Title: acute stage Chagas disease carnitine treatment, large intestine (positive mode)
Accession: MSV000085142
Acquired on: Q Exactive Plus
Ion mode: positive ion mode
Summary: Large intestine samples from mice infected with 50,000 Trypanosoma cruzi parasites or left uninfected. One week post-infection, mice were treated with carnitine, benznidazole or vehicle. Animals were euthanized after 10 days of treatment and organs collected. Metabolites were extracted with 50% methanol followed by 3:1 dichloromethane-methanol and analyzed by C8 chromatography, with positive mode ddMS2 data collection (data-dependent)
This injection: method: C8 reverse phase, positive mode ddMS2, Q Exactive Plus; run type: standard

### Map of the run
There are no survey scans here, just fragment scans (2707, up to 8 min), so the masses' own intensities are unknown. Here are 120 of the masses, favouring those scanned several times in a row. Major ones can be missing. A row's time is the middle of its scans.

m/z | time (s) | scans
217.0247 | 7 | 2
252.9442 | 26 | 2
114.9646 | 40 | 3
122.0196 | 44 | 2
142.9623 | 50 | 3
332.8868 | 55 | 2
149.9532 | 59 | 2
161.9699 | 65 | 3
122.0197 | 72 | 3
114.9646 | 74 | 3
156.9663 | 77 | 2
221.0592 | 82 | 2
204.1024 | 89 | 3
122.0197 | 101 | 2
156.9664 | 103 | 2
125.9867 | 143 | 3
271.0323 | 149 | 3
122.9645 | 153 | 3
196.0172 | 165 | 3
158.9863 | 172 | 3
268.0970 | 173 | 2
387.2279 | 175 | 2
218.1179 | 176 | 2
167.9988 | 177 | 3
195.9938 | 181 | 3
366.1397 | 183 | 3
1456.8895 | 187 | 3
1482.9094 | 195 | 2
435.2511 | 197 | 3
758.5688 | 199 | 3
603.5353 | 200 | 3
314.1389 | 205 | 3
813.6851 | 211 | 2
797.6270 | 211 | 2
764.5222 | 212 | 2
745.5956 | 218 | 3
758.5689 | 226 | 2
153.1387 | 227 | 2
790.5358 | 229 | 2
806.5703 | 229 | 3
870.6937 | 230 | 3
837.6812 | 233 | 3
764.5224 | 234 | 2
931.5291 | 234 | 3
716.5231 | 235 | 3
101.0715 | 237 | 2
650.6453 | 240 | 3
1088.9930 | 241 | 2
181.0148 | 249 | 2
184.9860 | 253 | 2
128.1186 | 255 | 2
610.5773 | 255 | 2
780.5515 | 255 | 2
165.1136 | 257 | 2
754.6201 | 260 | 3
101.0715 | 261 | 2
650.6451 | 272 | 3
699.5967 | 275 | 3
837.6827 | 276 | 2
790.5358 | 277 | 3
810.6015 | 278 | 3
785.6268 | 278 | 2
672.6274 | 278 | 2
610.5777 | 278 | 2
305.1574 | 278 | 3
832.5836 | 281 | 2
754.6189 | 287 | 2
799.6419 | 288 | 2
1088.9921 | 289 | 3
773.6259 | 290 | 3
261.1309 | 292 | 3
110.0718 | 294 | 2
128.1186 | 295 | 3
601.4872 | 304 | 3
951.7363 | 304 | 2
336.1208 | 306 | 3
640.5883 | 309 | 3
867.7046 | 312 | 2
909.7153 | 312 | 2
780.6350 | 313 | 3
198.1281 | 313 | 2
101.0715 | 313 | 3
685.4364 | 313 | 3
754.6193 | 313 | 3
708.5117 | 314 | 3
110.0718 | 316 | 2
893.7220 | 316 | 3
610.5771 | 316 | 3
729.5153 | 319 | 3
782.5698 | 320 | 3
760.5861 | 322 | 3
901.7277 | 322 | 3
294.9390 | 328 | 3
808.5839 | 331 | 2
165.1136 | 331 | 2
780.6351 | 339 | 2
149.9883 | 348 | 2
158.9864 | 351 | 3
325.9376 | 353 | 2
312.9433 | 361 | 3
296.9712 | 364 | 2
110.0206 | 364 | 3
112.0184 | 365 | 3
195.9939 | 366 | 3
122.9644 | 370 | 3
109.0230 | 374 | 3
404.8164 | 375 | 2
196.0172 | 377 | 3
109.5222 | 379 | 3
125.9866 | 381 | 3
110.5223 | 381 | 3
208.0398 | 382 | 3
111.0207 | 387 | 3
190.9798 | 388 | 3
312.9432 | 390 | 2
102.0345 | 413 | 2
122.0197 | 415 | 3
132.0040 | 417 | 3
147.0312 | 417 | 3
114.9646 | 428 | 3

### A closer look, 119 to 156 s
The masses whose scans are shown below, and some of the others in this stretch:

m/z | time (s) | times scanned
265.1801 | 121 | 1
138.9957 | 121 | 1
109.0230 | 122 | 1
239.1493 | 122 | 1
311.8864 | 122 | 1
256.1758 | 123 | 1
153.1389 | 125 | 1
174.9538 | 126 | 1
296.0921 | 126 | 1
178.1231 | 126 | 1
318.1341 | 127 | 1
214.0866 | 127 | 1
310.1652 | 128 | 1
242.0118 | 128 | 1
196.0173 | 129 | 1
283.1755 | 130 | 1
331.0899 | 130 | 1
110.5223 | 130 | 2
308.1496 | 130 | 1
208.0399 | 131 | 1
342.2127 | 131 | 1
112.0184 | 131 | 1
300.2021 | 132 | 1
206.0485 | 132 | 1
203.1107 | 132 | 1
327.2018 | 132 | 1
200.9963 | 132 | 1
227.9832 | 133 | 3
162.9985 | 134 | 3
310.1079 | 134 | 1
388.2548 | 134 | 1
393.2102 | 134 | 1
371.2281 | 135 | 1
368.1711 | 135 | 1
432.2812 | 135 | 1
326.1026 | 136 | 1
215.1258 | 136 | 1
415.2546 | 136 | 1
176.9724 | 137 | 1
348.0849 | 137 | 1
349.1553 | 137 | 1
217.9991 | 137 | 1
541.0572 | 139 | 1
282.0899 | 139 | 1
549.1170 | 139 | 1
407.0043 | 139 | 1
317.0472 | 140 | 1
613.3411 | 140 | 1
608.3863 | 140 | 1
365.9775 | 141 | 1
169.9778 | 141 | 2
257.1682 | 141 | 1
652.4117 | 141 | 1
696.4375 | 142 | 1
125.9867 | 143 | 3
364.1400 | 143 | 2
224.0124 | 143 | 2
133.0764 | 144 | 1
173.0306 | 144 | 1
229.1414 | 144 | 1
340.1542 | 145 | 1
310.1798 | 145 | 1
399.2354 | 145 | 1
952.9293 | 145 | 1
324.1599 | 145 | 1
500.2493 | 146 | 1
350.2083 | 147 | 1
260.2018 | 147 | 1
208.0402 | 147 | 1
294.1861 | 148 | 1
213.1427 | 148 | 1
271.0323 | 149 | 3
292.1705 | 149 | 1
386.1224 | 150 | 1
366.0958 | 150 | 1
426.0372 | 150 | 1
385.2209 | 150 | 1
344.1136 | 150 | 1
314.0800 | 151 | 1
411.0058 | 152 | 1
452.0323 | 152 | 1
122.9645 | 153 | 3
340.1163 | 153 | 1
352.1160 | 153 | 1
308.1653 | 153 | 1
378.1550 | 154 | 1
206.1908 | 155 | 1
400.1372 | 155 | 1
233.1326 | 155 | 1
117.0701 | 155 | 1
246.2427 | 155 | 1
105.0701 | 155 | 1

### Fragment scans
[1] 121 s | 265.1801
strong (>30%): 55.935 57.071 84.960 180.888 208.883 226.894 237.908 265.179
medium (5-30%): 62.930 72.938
Likely inorganic or metal-containing ion. Confidence 0.80.

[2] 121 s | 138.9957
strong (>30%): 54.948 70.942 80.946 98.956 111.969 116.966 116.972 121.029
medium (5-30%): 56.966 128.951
Likely inorganic or metal-containing ion. Confidence 0.80.

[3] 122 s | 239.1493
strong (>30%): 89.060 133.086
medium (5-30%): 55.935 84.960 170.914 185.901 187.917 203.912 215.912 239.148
Assigned product ions: 133.086 C6H13O3+, 89.060 C4H9O2+. Likely pentaethylene glycol, OCCOCCOCCOCCOCCO (C10H22O6, [M+H]+). Confidence 0.77.
Candidates for C10H22O6 [M+H]+, with the chance of each: pentaethylene glycol, OCCOCCOCCOCCOCCO 0.77 | something else 0.23

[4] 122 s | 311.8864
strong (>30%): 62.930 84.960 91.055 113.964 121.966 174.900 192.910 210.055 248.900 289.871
Likely inorganic or metal-containing ion. Confidence 0.80.

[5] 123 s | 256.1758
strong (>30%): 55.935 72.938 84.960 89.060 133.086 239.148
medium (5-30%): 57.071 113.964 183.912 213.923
Comes out with scan 3, and together they fit one molecule, C10H22O6, as [M+H]+ there and [M+NH4]+ here. So this ion is probably C10H26NO6+.

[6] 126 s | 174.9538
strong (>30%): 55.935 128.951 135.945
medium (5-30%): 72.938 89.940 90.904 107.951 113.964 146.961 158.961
Likely inorganic or metal-containing ion. Confidence 0.80.

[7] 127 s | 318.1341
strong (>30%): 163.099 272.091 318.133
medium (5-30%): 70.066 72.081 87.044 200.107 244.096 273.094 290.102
Precursor loses C2H4 to 290.102. Assigned product ions: 290.102 C15H16NO5+, 200.107 C13H14NO+, 87.044 C4H7O2+, 72.081 C4H10N+, 70.066 C4H8N+. C17H20NO5+; most likely C17H19NO5 as [M+H]+. No structure assigned. Confidence 0.82.
Candidates for C17H19NO5 [M+H]+, with the chance of each: CCOC(=O)c1c(C)nc(C)c(C(=O)OCC)c1-c1ccco1 0.31 | something else 0.69

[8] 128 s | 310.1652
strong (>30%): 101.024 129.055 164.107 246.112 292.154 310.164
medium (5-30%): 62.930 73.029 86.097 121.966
Peaks explained: 246.112 C14H16NO3+, 101.024 C4H5O3+. Composition C16H24NO5+; not identified further. Confidence 0.95.

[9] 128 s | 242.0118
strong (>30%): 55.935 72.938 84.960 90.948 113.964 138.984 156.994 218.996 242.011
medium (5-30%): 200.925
Likely inorganic or metal-containing ion. Confidence 0.65.

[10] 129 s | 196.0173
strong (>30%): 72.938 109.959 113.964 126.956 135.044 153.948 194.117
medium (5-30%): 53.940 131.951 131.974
Likely inorganic or metal-containing ion. Confidence 0.80.

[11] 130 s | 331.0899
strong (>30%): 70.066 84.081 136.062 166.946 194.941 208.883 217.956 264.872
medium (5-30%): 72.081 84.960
Fragments with one fitting formula: 136.062 C5H6N5+, 84.081 C5H10N+, 72.081 C4H10N+. Often a marker: 136.062 (protonated adenine), 84.081 (lysine or pipecolate immonium); isomers are possible. Formula: undetermined. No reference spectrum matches.

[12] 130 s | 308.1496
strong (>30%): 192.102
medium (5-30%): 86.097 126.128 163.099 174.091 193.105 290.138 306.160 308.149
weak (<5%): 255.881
Assigned ions: 290.138 C16H20NO4+, 192.102 C11H14NO2+, 126.128 C8H16N+, 86.097 C5H12N+. C16H22NO5+; most likely C16H21NO5 as [M+H]+. No structure assigned. Confidence 0.83.

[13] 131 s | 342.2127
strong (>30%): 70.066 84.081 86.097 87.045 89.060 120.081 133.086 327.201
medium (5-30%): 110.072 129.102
Tentative formulas, best first: C14H32NO8+ 0.80. Assuming C14H32NO8+: assigned ions: 133.086 C6H13O3+, 89.060 C4H9O2+. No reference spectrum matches.

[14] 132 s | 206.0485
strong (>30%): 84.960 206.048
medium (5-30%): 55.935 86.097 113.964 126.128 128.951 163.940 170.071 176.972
Precursor loses HCl to 170.071. Fragments with one fitting formula: 170.071 C10H8N3+, 86.097 C5H12N+. Often a marker: 86.097 (leucine or isoleucine immonium); isomers are possible. Formula: undetermined. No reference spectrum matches.

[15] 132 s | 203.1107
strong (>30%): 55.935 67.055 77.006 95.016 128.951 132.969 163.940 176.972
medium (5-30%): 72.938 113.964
Composition C10H19O2S+; not identified further. A better scan would help confirm this. Some main peaks are unassigned, so the spectrum may be mixed.

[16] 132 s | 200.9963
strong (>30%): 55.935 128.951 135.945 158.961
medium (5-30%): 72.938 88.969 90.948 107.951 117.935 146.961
Likely inorganic or metal-containing ion. Confidence 0.80.

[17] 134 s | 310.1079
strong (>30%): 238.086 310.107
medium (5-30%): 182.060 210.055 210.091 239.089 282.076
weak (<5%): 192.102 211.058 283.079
Assigned product ions: 282.076 C16H12NO4+, 238.086 C15H12NO2+, 210.055 C13H8NO2+. Best ion formula, uncertain: C18H16NO4+. Confidence 0.58.

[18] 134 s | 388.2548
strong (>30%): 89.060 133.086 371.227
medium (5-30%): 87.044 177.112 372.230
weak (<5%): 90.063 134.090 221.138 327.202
Assigned ions: 177.112 C8H17O4+, 133.086 C6H13O3+, 89.060 C4H9O2+. C16H34O9, seen as [M+NH4]+; assigned to Octaethylene glycol, OCCOCCOCCOCCOCCOCCOCCOCCO. Confidence 0.91.
Candidates for C16H34O9 [M+NH4]+, with the chance of each: Octaethylene glycol, OCCOCCOCCOCCOCCOCCOCCOCCO 0.91 | something else 0.09

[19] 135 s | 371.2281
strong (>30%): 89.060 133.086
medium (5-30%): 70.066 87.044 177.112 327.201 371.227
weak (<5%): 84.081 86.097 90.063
Comes out with scan 18, and together they fit one molecule, C16H34O9, as [M+NH4]+ there and [M+H]+ here. Fragment formulas: 177.112 C8H17O4+, 133.086 C6H13O3+, 89.060 C4H9O2+, 87.044 C4H7O2+. C16H34O9, seen as [M+H]+; assigned to Octaethylene glycol, OCCOCCOCCOCCOCCOCCOCCOCCO. Confidence 0.90. Class: Organooxygen compounds.
Candidates for C16H34O9 [M+H]+, with the chance of each: Octaethylene glycol, OCCOCCOCCOCCOCCOCCOCCOCCO 0.90 | something else 0.10

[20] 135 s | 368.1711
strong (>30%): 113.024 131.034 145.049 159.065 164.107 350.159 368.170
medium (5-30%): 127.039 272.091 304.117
Fragment formulas: 350.159 C18H24NO6+, 159.065 C7H11O4+, 113.024 C5H5O3+. Best ion formula, uncertain: C18H26NO7+. Confidence 0.87.

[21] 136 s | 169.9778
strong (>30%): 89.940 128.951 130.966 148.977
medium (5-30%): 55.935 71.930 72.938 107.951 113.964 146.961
Likely inorganic or metal-containing ion. Confidence 0.80.

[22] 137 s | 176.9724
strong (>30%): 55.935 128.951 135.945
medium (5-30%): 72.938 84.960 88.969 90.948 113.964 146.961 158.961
Likely inorganic or metal-containing ion. Confidence 0.80.

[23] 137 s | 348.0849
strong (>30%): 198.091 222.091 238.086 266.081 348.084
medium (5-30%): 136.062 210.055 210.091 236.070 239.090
Assigned product ions: 266.081 C16H12NO3+, 238.086 C15H12NO2+, 198.091 C13H12NO+. Best ion formula, uncertain: C18H15NNaO5+. Confidence 0.51.

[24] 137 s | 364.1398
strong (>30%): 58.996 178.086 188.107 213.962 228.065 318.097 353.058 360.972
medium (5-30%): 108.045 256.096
Precursor loses C6H8O6 to 188.107. Assigned product ions: 228.065 C13H10NO3+, 188.107 C12H14NO+. Best ion formula, uncertain: C18H22NO7+.

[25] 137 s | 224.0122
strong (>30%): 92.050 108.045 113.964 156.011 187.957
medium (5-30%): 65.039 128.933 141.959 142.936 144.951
Likely inorganic or metal-containing ion. Confidence 0.65.

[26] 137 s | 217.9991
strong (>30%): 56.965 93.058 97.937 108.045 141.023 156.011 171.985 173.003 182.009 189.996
Likely inorganic or metal-containing ion. A better scan would help confirm this. Confidence 0.78.

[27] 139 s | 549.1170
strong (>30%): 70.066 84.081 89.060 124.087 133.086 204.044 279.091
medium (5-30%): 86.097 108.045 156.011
Fragments with one fitting formula: 133.086 C6H13O3+, 124.087 C6H10N3+, 89.060 C4H9O2+, 84.081 C5H10N+, 70.066 C4H8N+. Often a marker: 133.086 (polyethylene glycol unit), 89.060 (polyethylene glycol unit), 84.081 (lysine or pipecolate immonium); isomers are possible. Formula: undetermined. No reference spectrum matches.

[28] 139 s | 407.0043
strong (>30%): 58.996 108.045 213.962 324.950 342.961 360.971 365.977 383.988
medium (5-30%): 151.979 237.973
Likely inorganic or metal-containing ion. Confidence 0.80.

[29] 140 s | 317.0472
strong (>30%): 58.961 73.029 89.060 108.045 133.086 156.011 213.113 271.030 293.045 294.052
Fragments with one fitting formula: 133.086 C6H13O3+, 108.045 C6H6NO+, 89.060 C4H9O2+, 73.029 C3H5O2+. Often a marker: 133.086 (polyethylene glycol unit), 89.060 (polyethylene glycol unit); isomers are possible. Formula: undetermined. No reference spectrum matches.

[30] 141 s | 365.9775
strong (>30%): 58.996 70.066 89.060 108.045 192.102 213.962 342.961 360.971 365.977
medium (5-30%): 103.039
Fragments with one fitting formula: 108.045 C6H6NO+, 103.039 C4H7O3+, 89.060 C4H9O2+, 70.066 C4H8N+. Often a marker: 89.060 (polyethylene glycol unit), 70.066 (proline immonium); isomers are possible. Formula: undetermined. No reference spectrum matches.

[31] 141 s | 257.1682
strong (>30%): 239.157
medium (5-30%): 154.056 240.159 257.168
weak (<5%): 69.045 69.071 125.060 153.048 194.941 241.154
Precursor loses H2O to 239.157. Best ion formula, uncertain: C13H25N2OS+.

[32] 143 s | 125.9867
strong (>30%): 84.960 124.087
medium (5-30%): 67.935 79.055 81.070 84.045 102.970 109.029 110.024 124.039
Formula: undetermined. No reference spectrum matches.

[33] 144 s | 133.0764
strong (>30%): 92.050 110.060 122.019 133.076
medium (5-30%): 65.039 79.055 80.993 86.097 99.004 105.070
Best ion formula, uncertain: C8H9N2+. Possibly formed in the source.

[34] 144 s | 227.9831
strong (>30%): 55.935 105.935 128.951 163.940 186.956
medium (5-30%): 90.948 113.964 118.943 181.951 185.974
Likely inorganic or metal-containing ion. Confidence 0.65.

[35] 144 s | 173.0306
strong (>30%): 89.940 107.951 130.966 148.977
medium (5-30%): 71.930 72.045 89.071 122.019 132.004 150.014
Likely inorganic or metal-containing ion. Confidence 0.80.

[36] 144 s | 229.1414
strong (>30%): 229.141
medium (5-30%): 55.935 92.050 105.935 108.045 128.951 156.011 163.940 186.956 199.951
Fragments with one fitting formula: 92.050 C6H6N+. Formula: undetermined. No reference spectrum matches.

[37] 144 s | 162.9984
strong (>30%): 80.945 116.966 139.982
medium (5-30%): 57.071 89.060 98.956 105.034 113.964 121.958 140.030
Likely inorganic or metal-containing ion. Confidence 0.80.

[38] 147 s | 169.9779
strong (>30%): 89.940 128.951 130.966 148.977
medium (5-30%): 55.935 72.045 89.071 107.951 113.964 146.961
Likely inorganic or metal-containing ion. Confidence 0.80.

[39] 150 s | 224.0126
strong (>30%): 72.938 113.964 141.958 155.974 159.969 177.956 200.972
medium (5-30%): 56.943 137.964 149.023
Likely inorganic or metal-containing ion. Confidence 0.80.

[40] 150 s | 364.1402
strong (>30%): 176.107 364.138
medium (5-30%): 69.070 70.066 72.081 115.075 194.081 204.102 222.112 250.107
Fragments with one fitting formula: 115.075 C6H11O2+, 72.081 C4H10N+, 70.066 C4H8N+, 69.070 C5H9+. Often a marker: 70.066 (proline immonium); isomers are possible. Tentative formulas, best first: C18H22NO7+ 0.41. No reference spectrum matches.

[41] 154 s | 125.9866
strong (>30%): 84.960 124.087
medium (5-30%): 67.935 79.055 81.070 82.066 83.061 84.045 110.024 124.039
Formula: undetermined. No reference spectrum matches.

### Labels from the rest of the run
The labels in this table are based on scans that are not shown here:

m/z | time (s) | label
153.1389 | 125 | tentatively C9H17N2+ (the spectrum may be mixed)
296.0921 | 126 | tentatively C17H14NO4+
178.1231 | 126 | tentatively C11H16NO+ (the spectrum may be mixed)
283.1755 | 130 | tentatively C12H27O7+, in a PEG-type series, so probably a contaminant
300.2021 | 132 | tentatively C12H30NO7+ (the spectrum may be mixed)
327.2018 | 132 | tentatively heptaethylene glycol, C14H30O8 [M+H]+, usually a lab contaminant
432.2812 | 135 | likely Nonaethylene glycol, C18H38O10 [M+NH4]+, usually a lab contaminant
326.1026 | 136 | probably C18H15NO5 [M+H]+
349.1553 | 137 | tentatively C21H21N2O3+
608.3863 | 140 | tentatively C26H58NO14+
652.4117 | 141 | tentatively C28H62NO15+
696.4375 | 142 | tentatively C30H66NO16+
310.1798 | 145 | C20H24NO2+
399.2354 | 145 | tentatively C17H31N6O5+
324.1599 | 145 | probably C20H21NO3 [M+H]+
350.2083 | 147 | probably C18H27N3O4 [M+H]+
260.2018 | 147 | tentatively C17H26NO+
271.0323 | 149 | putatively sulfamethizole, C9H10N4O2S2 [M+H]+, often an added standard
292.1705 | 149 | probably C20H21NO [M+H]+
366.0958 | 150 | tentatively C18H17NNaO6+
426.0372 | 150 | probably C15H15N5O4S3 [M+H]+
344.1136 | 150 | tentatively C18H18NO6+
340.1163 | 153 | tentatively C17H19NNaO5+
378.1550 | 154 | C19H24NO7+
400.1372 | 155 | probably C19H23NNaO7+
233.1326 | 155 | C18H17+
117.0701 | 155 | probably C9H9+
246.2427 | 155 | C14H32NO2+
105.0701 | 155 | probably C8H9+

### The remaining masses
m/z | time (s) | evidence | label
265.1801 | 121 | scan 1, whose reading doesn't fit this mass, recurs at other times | unassigned (perhaps background, or a peak's tail)
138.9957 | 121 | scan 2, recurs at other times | probably an inorganic or metal-containing ion (perhaps background, or a peak's tail)
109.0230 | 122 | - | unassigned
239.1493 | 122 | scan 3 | likely pentaethylene glycol, C10H22O6 [M+H]+, usually a lab contaminant
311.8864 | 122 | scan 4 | probably an inorganic or metal-containing ion
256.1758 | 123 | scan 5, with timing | probably [M+NH4]+ of the molecule that gives 239.1493 (likely pentaethylene glycol), usually a lab contaminant
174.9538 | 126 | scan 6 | probably an inorganic or metal-containing ion
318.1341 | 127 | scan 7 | probably C17H19NO5 [M+H]+
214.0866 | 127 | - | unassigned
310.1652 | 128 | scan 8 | C16H24NO5+
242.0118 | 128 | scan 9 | probably an inorganic or metal-containing ion
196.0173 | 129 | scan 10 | probably an inorganic or metal-containing ion
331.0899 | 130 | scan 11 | unassigned
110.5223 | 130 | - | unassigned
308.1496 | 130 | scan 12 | probably C16H21NO5 [M+H]+
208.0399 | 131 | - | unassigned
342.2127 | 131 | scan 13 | unassigned
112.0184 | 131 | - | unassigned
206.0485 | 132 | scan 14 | unassigned
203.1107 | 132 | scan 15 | probably C10H19O2S+ (the spectrum may be mixed)
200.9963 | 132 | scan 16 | probably an inorganic or metal-containing ion
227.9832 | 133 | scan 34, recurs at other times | probably an inorganic or metal-containing ion (perhaps background, or a peak's tail)
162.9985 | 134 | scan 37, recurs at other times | probably an inorganic or metal-containing ion (perhaps background, or a peak's tail)
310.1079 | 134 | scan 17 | tentatively C18H16NO4+
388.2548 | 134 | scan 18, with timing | probably [M+NH4]+ of the molecule that gives 371.2281 (Octaethylene glycol), usually a lab contaminant
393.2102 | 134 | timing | probably [M+Na]+ of the molecule that gives 371.2281 (Octaethylene glycol), usually a lab contaminant
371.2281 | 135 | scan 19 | Octaethylene glycol, C16H34O9 [M+H]+, usually a lab contaminant
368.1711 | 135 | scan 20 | tentatively C18H26NO7+
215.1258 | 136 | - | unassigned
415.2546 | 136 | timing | probably [M+H]+ of the molecule that gives 432.2812 (likely Nonaethylene glycol), usually a lab contaminant
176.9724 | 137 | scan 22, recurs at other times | probably an inorganic or metal-containing ion (perhaps background, or a peak's tail)
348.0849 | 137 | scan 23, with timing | probably [M+Na]+ of the molecule that gives 326.1026 (C18H15NO5)
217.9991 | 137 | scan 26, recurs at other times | probably an inorganic or metal-containing ion (perhaps background, or a peak's tail)
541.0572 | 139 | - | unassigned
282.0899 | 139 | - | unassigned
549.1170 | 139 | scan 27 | unassigned
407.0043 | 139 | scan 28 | probably an inorganic or metal-containing ion
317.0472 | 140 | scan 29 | unassigned
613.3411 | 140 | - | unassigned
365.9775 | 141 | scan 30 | unassigned
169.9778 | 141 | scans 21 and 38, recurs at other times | probably an inorganic or metal-containing ion (perhaps background, or a peak's tail)
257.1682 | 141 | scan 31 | tentatively C13H25N2OS+
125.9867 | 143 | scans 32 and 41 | unassigned
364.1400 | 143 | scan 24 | tentatively C18H22NO7+
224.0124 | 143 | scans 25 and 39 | probably an inorganic or metal-containing ion
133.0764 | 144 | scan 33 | tentatively C8H9N2+
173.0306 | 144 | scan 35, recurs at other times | probably an inorganic or metal-containing ion (perhaps background, or a peak's tail)
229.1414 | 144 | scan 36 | unassigned
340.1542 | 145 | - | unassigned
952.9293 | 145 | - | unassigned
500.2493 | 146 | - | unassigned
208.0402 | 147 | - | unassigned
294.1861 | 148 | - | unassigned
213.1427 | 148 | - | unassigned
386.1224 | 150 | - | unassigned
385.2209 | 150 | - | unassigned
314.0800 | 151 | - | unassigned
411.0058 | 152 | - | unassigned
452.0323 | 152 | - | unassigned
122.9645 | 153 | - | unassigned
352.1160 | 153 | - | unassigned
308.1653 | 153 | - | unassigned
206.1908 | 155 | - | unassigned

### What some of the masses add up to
- At 122 s, 2 masses probably come from one molecule, likely pentaethylene glycol (C10H22O6), usually a lab contaminant: 239.1493 [M+H]+ and 256.1758 [M+NH4]+.
- At 135 s, 3 masses probably come from one molecule, Octaethylene glycol (C16H34O9), usually a lab contaminant: 371.2281 [M+H]+, 393.2102 [M+Na]+ and 388.2548 [M+NH4]+.
- At 135 s, 2 masses probably come from one molecule, likely Nonaethylene glycol (C18H38O10), usually a lab contaminant: 432.2812 [M+NH4]+ and 415.2546 [M+H]+.
- At 136 s, 2 masses probably come from one molecule, C18H15NO5: 326.1026 [M+H]+ and 348.0849 [M+Na]+.